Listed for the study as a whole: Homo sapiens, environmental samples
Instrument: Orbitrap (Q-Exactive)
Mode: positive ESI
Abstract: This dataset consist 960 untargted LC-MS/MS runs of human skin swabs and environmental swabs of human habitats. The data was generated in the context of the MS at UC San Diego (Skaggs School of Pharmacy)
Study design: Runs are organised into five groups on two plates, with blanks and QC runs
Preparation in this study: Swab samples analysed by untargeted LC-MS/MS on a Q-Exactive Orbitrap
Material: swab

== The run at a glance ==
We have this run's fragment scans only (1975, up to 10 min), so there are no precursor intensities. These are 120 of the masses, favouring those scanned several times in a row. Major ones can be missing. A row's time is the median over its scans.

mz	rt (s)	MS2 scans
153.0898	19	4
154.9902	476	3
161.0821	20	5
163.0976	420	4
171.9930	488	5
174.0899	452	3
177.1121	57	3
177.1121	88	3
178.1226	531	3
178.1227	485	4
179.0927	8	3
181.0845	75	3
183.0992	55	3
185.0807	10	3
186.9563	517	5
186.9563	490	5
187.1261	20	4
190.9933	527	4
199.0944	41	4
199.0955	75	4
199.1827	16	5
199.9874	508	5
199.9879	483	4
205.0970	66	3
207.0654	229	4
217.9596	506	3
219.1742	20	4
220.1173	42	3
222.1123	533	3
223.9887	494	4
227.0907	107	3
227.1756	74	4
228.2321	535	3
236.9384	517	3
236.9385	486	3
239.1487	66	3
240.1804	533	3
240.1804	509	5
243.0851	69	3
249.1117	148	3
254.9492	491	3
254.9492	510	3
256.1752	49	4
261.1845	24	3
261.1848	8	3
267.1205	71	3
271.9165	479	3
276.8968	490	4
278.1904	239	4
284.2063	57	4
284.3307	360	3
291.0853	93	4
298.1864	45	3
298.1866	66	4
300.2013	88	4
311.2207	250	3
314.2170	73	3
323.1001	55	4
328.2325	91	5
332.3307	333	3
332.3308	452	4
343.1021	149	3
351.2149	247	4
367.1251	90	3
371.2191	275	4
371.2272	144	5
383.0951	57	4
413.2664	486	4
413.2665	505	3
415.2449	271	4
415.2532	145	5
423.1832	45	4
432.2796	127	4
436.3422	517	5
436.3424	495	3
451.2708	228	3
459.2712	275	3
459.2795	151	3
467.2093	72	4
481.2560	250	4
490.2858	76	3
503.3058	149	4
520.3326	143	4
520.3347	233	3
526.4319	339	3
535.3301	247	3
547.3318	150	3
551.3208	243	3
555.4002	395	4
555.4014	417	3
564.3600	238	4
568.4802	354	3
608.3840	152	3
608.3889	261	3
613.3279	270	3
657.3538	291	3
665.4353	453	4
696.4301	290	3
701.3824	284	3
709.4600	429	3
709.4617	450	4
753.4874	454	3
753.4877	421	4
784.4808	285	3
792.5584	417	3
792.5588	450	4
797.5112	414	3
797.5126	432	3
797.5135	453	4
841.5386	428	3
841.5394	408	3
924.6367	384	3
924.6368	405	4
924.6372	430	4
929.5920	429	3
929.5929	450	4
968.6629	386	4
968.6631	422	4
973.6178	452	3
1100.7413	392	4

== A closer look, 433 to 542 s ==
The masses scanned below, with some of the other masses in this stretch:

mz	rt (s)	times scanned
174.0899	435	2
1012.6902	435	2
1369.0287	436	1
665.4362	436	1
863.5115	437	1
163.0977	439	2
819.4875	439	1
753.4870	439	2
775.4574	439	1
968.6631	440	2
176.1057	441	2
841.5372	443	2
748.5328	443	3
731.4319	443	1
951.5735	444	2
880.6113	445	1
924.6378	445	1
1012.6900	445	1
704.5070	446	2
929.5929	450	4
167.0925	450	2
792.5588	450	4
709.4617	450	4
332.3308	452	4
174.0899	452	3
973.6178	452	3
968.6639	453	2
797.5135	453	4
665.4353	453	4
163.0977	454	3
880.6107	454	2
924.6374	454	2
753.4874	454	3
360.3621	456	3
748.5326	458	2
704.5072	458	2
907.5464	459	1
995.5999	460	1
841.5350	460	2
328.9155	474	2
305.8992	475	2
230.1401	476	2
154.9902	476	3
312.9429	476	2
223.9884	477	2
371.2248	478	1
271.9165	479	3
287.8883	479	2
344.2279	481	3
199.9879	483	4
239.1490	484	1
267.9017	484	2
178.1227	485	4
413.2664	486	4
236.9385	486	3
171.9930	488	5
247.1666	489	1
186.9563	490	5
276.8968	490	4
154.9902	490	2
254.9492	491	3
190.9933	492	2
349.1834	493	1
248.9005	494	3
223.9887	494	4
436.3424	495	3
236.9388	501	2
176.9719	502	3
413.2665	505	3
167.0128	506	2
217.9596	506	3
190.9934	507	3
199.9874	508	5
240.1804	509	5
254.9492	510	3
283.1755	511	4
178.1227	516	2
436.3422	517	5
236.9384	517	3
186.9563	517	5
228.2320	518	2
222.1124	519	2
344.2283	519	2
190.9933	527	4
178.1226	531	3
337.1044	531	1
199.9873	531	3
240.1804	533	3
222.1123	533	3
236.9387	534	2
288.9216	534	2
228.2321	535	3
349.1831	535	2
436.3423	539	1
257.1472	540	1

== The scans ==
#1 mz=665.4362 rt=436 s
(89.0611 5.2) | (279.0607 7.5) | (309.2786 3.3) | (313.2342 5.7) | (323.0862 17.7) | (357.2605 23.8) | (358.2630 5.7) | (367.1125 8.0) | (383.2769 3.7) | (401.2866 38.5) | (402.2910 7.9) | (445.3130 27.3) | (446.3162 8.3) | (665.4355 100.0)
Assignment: Likely formula C32H67O10P ([M+Na]+, ion C32H67NaO10P+). Another ion of the same compound would help confirm this. (p = 0.77).
Peak formulas, by exact mass:
  279.0607 C8H17NaO7P+
  309.2786 C20H37O2+
  313.2342 C16H34NaO4+
  357.2605 C18H38NaO5+
  367.1125 C12H25NaO9P+
  383.2769 C20H40NaO5+
  401.2866 C20H42NaO6+
  445.3130 C22H46NaO7+
  665.4355 C32H67NaO10P+ precursor

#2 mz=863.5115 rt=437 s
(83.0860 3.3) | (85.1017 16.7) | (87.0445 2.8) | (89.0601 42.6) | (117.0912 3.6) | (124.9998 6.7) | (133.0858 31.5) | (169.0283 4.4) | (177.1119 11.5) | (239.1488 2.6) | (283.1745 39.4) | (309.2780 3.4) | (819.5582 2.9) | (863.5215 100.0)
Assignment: Fragments with one fitting formula: 117.0912 C6H13O2+, 89.0601 C4H9O2+, 87.0445 C4H7O2+, 85.1017 C6H13+, 83.0860 C6H11+.

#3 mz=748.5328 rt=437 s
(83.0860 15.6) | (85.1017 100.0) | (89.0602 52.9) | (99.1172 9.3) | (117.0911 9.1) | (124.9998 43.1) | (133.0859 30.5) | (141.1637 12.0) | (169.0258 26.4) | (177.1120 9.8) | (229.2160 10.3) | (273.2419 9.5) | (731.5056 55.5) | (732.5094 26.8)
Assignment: Likely CCCCCCCCCCOCCOCCOCCOCCOP(=O)(O)OCCOCCOCCOCCOCCCCCCCCCC or a close isomer (C36H75O12P, [M+NH4]+). (p = 0.75). Class: Organic phosphoric acids and derivatives.
Peak formulas, by exact mass:
  83.0860 C6H11+
  85.1017 C6H13+
  89.0602 C4H9O2+
  99.1172 C7H15+
  117.0911 C6H13O2+
  124.9998 C2H6O4P+
  141.1637 C10H21+
  169.0258 C4H10O5P+
  229.2160 C14H29O2+
  273.2419 C16H33O3+
  731.5056 C36H76O12P+ (NH3 lost)

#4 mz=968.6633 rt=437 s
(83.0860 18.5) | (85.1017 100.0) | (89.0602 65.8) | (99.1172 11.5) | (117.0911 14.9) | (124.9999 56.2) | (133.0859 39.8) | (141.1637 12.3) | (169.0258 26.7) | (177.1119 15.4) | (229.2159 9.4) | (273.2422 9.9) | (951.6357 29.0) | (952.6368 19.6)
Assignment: Precursor loses NH3 to 951.6357. Fragments with one fitting formula: 141.1637 C10H21+, 117.0911 C6H13O2+, 99.1172 C7H15+, 89.0602 C4H9O2+, 85.1017 C6H13+, 83.0860 C6H11+.

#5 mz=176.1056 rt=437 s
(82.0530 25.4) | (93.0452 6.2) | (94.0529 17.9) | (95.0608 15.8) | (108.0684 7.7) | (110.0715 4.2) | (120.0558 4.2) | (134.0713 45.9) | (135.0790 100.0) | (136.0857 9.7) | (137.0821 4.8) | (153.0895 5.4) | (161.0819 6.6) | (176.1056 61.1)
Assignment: Fragments with one fitting formula: 134.0713 C7H8N3+.

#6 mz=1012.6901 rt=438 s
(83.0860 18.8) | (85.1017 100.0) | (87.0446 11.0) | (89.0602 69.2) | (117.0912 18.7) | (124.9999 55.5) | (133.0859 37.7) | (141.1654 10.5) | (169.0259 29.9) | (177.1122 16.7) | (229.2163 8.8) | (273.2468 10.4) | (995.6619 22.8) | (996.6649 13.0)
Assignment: Precursor loses NH3 to 995.6619. Fragments with one fitting formula: 117.0912 C6H13O2+, 89.0602 C4H9O2+, 87.0446 C4H7O2+, 85.1017 C6H13+, 83.0860 C6H11+.

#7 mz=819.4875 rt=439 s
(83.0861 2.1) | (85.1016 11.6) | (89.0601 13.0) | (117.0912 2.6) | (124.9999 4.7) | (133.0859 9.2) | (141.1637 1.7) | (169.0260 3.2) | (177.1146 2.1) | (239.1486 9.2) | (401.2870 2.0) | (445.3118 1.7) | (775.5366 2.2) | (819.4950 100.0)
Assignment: Fragments with one fitting formula: 141.1637 C10H21+, 117.0912 C6H13O2+, 89.0601 C4H9O2+, 85.1016 C6H13+, 83.0861 C6H11+.

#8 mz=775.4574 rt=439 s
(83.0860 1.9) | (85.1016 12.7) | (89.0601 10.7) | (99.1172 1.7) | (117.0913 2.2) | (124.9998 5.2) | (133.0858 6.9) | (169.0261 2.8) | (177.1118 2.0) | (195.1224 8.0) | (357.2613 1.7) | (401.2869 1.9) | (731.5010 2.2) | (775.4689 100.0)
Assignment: Fragments with one fitting formula: 117.0913 C6H13O2+, 99.1172 C7H15+, 89.0601 C4H9O2+, 85.1016 C6H13+, 83.0860 C6H11+.

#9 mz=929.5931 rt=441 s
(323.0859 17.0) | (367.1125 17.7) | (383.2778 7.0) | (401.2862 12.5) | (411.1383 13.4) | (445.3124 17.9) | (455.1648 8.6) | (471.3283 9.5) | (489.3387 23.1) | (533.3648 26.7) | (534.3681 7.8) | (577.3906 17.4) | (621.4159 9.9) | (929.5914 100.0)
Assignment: Likely formula C44H91O16P ([M+Na]+, ion C44H91NaO16P+). Another ion of the same compound would help confirm this. (p = 0.78).
Peak formulas, by exact mass:
  533.3648 C26H54NaO9+
  577.3906 C28H58NaO10+
  621.4159 C30H62NaO11+
  929.5914 C44H91NaO16P+ precursor

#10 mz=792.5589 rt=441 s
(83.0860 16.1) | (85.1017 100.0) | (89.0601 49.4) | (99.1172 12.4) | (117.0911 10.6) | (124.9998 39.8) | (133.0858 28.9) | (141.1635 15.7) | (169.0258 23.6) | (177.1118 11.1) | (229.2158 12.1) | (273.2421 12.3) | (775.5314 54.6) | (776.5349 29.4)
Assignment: Precursor loses NH3 to 775.5314. Fragments with one fitting formula: 141.1635 C10H21+, 117.0911 C6H13O2+, 99.1172 C7H15+, 89.0601 C4H9O2+, 85.1017 C6H13+, 83.0860 C6H11+.

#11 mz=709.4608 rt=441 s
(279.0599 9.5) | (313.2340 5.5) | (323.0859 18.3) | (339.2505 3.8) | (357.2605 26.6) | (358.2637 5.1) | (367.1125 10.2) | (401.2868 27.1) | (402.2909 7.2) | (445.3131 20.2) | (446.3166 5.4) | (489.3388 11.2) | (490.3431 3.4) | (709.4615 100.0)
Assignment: Unassigned.

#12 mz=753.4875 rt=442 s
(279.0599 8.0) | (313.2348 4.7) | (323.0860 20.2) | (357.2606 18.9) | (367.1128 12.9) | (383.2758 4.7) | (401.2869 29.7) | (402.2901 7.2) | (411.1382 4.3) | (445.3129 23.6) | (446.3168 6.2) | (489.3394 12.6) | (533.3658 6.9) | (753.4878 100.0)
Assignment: Ion formula probably C36H75NaO12P+. (p = 0.51).
Possible structures for C36H75O12P [M+Na]+ (probability):
  0.16 CCCCCCCCCCOCCOCCOCCOCCOP(=O)(O)OCCOCCOCCOCCOCCCCCCCCCC
  0.84 none of these
Peak formulas, by exact mass:
  279.0599 C8H17NaO7P+
  313.2348 C16H34NaO4+
  357.2606 C18H38NaO5+
  401.2869 C20H42NaO6+
  445.3129 C22H46NaO7+
  489.3394 C24H50NaO8+
  533.3658 C26H54NaO9+
  753.4878 C36H75NaO12P+ precursor

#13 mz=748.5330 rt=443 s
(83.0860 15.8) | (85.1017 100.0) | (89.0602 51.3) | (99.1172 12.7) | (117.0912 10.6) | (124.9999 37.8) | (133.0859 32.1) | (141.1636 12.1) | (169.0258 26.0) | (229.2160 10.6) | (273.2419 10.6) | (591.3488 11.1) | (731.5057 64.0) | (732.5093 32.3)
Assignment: Likely CCCCCCCCCCOCCOCCOCCOCCOP(=O)(O)OCCOCCOCCOCCOCCCCCCCCCC or a close isomer (C36H75O12P, [M+NH4]+). (p = 0.75). Class: Organic phosphoric acids and derivatives.
Peak formulas, by exact mass:
  83.0860 C6H11+
  85.1017 C6H13+
  89.0602 C4H9O2+
  99.1172 C7H15+
  117.0912 C6H13O2+
  124.9999 C2H6O4P+
  141.1636 C10H21+
  169.0258 C4H10O5P+
  229.2160 C14H29O2+
  273.2419 C16H33O3+
  591.3488 C26H56O12P+ (C10H23N lost)
  731.5057 C36H76O12P+ (NH3 lost)

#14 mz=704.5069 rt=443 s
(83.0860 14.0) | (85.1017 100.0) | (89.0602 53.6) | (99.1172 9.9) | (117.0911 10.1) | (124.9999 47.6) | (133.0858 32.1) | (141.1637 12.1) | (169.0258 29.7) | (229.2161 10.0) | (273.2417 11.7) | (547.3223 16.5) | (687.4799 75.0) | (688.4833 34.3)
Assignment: Candidate ion formulas, none certain: C39H71NNaO8+ 0.41; C34H75NO11P+ 0.11. Precursor loses NH3 to 687.4799. Fragments with one fitting formula: 141.1637 C10H21+, 117.0911 C6H13O2+, 99.1172 C7H15+, 89.0602 C4H9O2+, 85.1017 C6H13+, 83.0860 C6H11+.

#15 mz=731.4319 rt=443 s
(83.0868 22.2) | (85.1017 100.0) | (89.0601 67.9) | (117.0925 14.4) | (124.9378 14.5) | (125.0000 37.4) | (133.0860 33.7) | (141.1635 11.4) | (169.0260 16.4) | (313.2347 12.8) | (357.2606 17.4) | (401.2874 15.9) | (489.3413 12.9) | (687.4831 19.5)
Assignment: Fragments with one fitting formula: 141.1635 C10H21+, 89.0601 C4H9O2+, 85.1017 C6H13+.

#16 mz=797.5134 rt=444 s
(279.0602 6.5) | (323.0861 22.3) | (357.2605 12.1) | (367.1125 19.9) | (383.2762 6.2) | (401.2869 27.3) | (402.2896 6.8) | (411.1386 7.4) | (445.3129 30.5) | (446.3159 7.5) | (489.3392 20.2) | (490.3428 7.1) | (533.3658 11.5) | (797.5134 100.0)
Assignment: Unassigned.

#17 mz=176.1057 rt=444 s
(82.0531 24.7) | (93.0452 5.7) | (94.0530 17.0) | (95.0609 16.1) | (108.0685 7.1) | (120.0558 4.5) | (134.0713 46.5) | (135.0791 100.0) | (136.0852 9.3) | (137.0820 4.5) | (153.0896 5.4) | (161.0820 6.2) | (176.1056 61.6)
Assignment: Fragments with one fitting formula: 134.0713 C7H8N3+.

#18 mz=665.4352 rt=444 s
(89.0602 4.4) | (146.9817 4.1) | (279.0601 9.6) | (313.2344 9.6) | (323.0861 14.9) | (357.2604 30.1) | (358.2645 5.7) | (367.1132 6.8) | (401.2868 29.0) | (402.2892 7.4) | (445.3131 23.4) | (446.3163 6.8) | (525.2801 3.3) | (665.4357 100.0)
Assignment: Ion formula probably C32H67NaO10P+. Another ion of the same compound would help confirm this. (p = 0.72).
Peak formulas, by exact mass:
  89.0602 C4H9O2+
  146.9817 C2H5NaO4P+
  279.0601 C8H17NaO7P+
  313.2344 C16H34NaO4+
  357.2604 C18H38NaO5+
  367.1132 C12H25NaO9P+
  401.2868 C20H42NaO6+
  445.3131 C22H46NaO7+
  525.2801 C22H47NaO10P+ (C10H20 lost)
  665.4357 C32H67NaO10P+ precursor

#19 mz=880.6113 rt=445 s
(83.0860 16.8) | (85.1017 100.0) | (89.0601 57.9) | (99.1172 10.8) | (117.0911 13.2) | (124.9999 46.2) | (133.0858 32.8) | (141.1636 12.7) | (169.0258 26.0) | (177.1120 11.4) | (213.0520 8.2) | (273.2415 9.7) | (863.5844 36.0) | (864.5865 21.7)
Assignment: Precursor loses NH3 to 863.5844. Fragments with one fitting formula: 141.1636 C10H21+, 117.0911 C6H13O2+, 99.1172 C7H15+, 89.0601 C4H9O2+, 85.1017 C6H13+, 83.0860 C6H11+.

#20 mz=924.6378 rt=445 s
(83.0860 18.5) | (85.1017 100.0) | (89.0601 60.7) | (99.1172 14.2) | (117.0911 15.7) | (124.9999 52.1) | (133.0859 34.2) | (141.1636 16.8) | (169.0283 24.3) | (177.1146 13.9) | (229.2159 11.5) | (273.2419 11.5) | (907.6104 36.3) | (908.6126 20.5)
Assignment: Appears at about the same time as scan 9, and the two masses fit one molecule, C44H91O16P, as [M+Na]+ there and [M+NH4]+ here. The ion is then C44H95NO16P+.
Peak formulas, by exact mass:
  83.0860 C6H11+
  85.1017 C6H13+
  89.0601 C4H9O2+
  99.1172 C7H15+
  117.0911 C6H13O2+
  124.9999 C2H6O4P+
  141.1636 C10H21+
  229.2159 C14H29O2+
  273.2419 C16H33O3+
  907.6104 C44H92O16P+ (NH3 lost)
  908.6126 C43H91NO16P+ (CH4 lost)

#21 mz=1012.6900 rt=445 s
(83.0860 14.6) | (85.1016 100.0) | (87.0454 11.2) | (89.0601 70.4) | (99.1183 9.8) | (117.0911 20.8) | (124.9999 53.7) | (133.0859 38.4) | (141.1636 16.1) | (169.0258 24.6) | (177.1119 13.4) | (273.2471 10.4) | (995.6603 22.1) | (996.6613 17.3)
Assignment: Fragments with one fitting formula: 141.1636 C10H21+, 117.0911 C6H13O2+, 89.0601 C4H9O2+, 85.1016 C6H13+, 83.0860 C6H11+.

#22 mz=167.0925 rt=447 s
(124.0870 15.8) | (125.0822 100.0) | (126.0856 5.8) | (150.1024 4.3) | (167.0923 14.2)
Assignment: Composition C7H11N4O+; not identified further. (p = 0.98). Class: Organonitrogen compounds.
Peak formulas, by exact mass:
  124.0870 C6H10N3+ (HNCO lost)
  125.0822 C5H9N4+ (C2H2O lost)
  167.0923 C7H11N4O+ precursor

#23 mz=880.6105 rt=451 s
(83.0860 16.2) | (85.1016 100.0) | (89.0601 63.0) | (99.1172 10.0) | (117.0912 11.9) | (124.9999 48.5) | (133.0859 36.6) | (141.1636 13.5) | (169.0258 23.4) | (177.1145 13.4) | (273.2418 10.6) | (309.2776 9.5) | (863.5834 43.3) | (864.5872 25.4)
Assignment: Precursor loses NH3 to 863.5834. Fragments with one fitting formula: 141.1636 C10H21+, 117.0912 C6H13O2+, 99.1172 C7H15+, 89.0601 C4H9O2+, 85.1016 C6H13+, 83.0860 C6H11+.

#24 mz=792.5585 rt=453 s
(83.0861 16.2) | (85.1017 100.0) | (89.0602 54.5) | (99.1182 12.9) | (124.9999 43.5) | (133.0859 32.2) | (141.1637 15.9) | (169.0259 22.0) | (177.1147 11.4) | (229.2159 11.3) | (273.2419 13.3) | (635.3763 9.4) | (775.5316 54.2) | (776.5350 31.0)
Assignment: Precursor loses NH3 to 775.5316. Fragments with one fitting formula: 141.1637 C10H21+, 89.0602 C4H9O2+, 85.1017 C6H13+, 83.0861 C6H11+.

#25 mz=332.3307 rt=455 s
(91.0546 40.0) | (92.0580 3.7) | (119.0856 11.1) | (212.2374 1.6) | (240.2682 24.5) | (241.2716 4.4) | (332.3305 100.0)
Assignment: Composition C23H42N+; not identified further. (p = 1.00). Class: Benzene and substituted derivatives.
Peak formulas, by exact mass:
  91.0546 C7H7+
  119.0856 C9H11+
  212.2374 C14H30N+ (C9H12 lost)
  240.2682 C16H34N+ (C7H8 lost)
  332.3305 C23H42N+ precursor

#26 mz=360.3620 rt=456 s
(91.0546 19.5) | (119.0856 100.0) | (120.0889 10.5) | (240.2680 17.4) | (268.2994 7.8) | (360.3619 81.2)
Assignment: Composition C25H46N+; not identified further. (p = 0.99). Class: Benzene and substituted derivatives.
Peak formulas, by exact mass:
  91.0546 C7H7+
  119.0856 C9H11+
  240.2680 C16H34N+ (C9H12 lost)
  268.2994 C18H38N+ (C7H8 lost)
  360.3619 C25H46N+ precursor

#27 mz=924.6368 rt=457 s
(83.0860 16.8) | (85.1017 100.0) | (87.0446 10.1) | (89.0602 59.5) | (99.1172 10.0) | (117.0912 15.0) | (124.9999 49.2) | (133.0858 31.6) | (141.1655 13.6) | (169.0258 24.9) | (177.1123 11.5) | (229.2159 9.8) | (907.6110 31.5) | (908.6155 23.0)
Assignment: This mass peaks at the same time as that of scan 9, and the two masses fit one molecule, C44H91O16P, as [M+Na]+ there and [M+NH4]+ here. The ion is then C44H95NO16P+.
Possible structures for C44H91O16P [M+NH4]+ (probability):
  0.20 CCCCCCCCCCOCCOCCOCCOCCOCCOCCOP(=O)(O)OCCOCCOCCOCCOCCOCCOCCCCCCCCCC
  0.03 CCCCCCCCCCOCCOCCOCCOCCOCCOCCOCCOCCOCCOCCOCCOCCOP(=O)(O)OCCCCCCCCCC (in silico)
  0.77 none of these
Peak formulas, by exact mass:
  83.0860 C6H11+
  85.1017 C6H13+
  87.0446 C4H7O2+
  89.0602 C4H9O2+
  99.1172 C7H15+
  117.0912 C6H13O2+
  124.9999 C2H6O4P+
  169.0258 C4H10O5P+
  229.2159 C14H29O2+
  907.6110 C44H92O16P+ (NH3 lost)

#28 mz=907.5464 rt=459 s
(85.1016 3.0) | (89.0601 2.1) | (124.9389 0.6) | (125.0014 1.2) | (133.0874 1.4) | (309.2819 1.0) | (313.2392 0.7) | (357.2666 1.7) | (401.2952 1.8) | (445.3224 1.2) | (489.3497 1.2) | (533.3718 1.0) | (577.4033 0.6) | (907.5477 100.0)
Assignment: Fragments with one fitting formula: 89.0601 C4H9O2+, 85.1016 C6H13+.

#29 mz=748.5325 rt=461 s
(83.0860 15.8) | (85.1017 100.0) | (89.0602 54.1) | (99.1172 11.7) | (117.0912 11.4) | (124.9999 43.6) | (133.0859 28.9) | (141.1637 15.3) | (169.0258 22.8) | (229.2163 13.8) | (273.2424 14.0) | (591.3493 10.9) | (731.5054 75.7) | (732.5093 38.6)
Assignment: Likely CCCCCCCCCCOCCOCCOCCOCCOP(=O)(O)OCCOCCOCCOCCOCCCCCCCCCC or a close isomer (C36H75O12P, [M+NH4]+). (p = 0.75). Class: Organic phosphoric acids and derivatives.
Peak formulas, by exact mass:
  83.0860 C6H11+
  85.1017 C6H13+
  89.0602 C4H9O2+
  99.1172 C7H15+
  117.0912 C6H13O2+
  124.9999 C2H6O4P+
  141.1637 C10H21+
  169.0258 C4H10O5P+
  229.2163 C14H29O2+
  273.2424 C16H33O3+
  591.3493 C26H56O12P+ (C10H23N lost)
  731.5054 C36H76O12P+ (NH3 lost)

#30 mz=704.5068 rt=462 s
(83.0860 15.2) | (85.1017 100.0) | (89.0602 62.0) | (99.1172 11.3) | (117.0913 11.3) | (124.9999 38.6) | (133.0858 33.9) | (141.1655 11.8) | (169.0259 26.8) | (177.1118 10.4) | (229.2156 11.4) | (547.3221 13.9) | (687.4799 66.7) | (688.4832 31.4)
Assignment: Candidate ion formulas, none certain: C39H71NNaO8+ 0.39. Precursor loses NH3 to 687.4799. Fragments with one fitting formula: 117.0913 C6H13O2+, 99.1172 C7H15+, 89.0602 C4H9O2+, 85.1017 C6H13+, 83.0860 C6H11+.

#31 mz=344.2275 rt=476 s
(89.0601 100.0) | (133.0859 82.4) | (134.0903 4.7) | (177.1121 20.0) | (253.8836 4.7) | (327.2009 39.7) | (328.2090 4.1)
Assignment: Best structure, with high confidence: heptaethylene glycol, OCCOCCOCCOCCOCCOCCOCCO (C14H30O8, [M+NH4]+). (p = 0.95). Class: Organooxygen compounds.
Possible structures for C14H30O8 [M+NH4]+ (probability):
  0.95 heptaethylene glycol, OCCOCCOCCOCCOCCOCCOCCO
  0.05 none of these
Peak formulas, by exact mass:
  89.0601 C4H9O2+ (piece *CCOCCO)
  327.2009 C14H31O8+ (NH3 lost)

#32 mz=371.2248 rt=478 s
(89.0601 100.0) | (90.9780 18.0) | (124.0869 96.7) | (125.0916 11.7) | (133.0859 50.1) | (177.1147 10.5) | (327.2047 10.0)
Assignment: Fragments with one fitting formula: 124.0869 C6H10N3+, 89.0601 C4H9O2+.

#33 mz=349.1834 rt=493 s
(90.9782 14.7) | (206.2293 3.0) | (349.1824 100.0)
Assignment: [M+Na]+ of C14H30O8, probably heptaethylene glycol, OCCOCCOCCOCCOCCOCCOCCO. Another ion of the same compound would help confirm this. (p = 0.75)

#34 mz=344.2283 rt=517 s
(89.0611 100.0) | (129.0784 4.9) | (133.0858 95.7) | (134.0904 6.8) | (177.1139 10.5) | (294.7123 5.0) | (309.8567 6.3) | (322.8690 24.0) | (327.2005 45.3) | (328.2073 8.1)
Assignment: Ion formula probably C14H34NO8+. Another ion of the same compound would help confirm this. (p = 0.74).
Peak formulas, by exact mass:
  327.2005 C14H31O8+ (NH3 lost)

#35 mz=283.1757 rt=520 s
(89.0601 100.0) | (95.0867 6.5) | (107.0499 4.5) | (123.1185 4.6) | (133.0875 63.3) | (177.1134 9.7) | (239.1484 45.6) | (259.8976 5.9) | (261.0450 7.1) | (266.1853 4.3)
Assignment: Composition C12H27O7+; not identified further. (p = 1.00). Class: Organooxygen compounds. Possibly formed in the source.
Peak formulas, by exact mass:
  89.0601 C4H9O2+ (C8H18O5 lost)
  107.0499 C7H7O+
  239.1484 C10H23O6+ (C2H4O lost)

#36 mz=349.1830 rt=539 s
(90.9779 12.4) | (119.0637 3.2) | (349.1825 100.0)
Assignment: Composition C14H30NaO8+; not identified further. Another ion of the same compound would help confirm this.

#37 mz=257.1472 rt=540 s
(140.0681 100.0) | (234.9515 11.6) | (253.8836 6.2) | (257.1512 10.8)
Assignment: Composition C10H22N2NaO4+; not identified further. (p = 0.96). Class: Carboxylic acids and derivatives.
Peak formulas, by exact mass:
  140.0681 C5H11NNaO2+ (C5H11NO2 lost)

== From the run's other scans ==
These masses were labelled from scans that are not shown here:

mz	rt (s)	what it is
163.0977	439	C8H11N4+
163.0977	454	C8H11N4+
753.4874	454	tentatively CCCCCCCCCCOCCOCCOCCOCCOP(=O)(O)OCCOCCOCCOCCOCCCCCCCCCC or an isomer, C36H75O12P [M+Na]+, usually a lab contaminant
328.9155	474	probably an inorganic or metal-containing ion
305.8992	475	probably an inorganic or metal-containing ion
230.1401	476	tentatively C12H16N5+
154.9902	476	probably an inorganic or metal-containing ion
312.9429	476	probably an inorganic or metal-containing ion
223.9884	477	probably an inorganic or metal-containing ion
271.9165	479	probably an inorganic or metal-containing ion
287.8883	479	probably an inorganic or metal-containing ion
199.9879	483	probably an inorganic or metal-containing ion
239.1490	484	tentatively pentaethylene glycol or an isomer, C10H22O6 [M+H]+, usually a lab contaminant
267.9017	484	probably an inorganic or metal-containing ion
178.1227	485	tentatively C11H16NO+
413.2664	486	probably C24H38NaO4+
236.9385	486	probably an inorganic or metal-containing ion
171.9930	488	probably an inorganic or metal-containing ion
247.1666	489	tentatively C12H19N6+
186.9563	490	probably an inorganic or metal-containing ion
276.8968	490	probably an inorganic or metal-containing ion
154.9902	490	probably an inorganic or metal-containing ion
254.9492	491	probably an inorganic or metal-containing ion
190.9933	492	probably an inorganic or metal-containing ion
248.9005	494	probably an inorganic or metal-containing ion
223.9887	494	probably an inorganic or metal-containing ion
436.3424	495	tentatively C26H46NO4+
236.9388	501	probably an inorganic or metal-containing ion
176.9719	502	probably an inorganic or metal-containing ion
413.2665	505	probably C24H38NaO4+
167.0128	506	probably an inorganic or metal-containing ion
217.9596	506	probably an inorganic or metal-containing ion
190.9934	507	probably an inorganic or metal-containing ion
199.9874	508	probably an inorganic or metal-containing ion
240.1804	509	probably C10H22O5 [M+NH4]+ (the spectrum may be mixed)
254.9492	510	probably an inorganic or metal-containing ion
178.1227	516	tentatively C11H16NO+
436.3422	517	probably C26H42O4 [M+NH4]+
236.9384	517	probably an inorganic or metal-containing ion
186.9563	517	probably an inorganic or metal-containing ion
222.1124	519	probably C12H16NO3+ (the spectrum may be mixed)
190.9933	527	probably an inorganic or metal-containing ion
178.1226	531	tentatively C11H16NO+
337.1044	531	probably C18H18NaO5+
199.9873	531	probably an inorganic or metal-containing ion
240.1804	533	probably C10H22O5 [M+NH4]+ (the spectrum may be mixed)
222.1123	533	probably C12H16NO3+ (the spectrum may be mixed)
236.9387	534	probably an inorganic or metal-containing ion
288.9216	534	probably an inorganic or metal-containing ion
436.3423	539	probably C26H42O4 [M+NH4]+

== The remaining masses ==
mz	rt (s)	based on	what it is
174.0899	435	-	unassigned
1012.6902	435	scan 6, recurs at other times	unassigned (perhaps background, or a peak's tail)
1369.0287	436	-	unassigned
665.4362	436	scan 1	probably C32H67O10P [M+Na]+, in a PEG-type series, so probably a contaminant
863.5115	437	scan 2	unassigned
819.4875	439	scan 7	unassigned
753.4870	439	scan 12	tentatively C36H75NaO12P+, in a PEG-type series, so probably a contaminant
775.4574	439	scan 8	unassigned
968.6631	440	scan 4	unassigned
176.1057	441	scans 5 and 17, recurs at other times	unassigned (perhaps background, or a peak's tail)
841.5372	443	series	probably an ethoxylated polymer, one of a series with steps of C2H4O
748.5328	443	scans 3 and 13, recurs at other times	likely CCCCCCCCCCOCCOCCOCCOCCOP(=O)(O)OCCOCCOCCOCCOCCCCCCCCCC or an isomer, C36H75O12P [M+NH4]+, usually a lab contaminant (perhaps background, or a peak's tail)
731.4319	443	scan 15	unassigned
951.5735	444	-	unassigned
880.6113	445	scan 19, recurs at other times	unassigned (perhaps background, or a peak's tail)
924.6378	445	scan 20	tentatively C44H95NO16P+
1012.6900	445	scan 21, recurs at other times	unassigned (perhaps background, or a peak's tail)
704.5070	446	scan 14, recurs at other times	unassigned (perhaps background, or a peak's tail)
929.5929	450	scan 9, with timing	probably [M+Na]+ of the molecule that gives 924.6374 (C44H91O16P)
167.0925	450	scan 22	C7H11N4O+
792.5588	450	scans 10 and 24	unassigned
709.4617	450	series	probably an ethoxylated polymer, one of a series with steps of C2H4O
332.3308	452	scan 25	C23H42N+
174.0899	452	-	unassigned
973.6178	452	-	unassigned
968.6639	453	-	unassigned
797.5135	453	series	probably an ethoxylated polymer, one of a series with steps of C2H4O
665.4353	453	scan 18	tentatively C32H67NaO10P+, in a PEG-type series, so probably a contaminant
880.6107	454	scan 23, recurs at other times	unassigned (perhaps background, or a peak's tail)
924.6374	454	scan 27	probably C44H91O16P [M+NH4]+
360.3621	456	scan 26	C25H46N+
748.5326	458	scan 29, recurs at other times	likely CCCCCCCCCCOCCOCCOCCOCCOP(=O)(O)OCCOCCOCCOCCOCCCCCCCCCC or an isomer, C36H75O12P [M+NH4]+, usually a lab contaminant (perhaps background, or a peak's tail)
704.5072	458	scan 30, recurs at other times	unassigned (perhaps background, or a peak's tail)
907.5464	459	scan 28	unassigned
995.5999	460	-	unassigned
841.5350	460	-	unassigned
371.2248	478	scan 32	unassigned
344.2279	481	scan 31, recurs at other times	heptaethylene glycol, C14H30O8 [M+NH4]+, usually a lab contaminant (perhaps background, or a peak's tail)
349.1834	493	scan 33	likely heptaethylene glycol, C14H30O8 [M+Na]+, usually a lab contaminant
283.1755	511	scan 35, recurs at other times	C12H27O7+ (perhaps background, or a peak's tail)
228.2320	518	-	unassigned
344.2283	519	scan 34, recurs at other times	tentatively C14H34NO8+ (perhaps background, or a peak's tail)
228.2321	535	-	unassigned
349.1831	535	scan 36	probably C14H30NaO8+
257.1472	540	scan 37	C10H22N2NaO4+

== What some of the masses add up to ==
- At 454 s, 2 masses probably come from one molecule, C44H91O16P: 924.6374 [M+NH4]+ and 929.5929 [M+Na]+.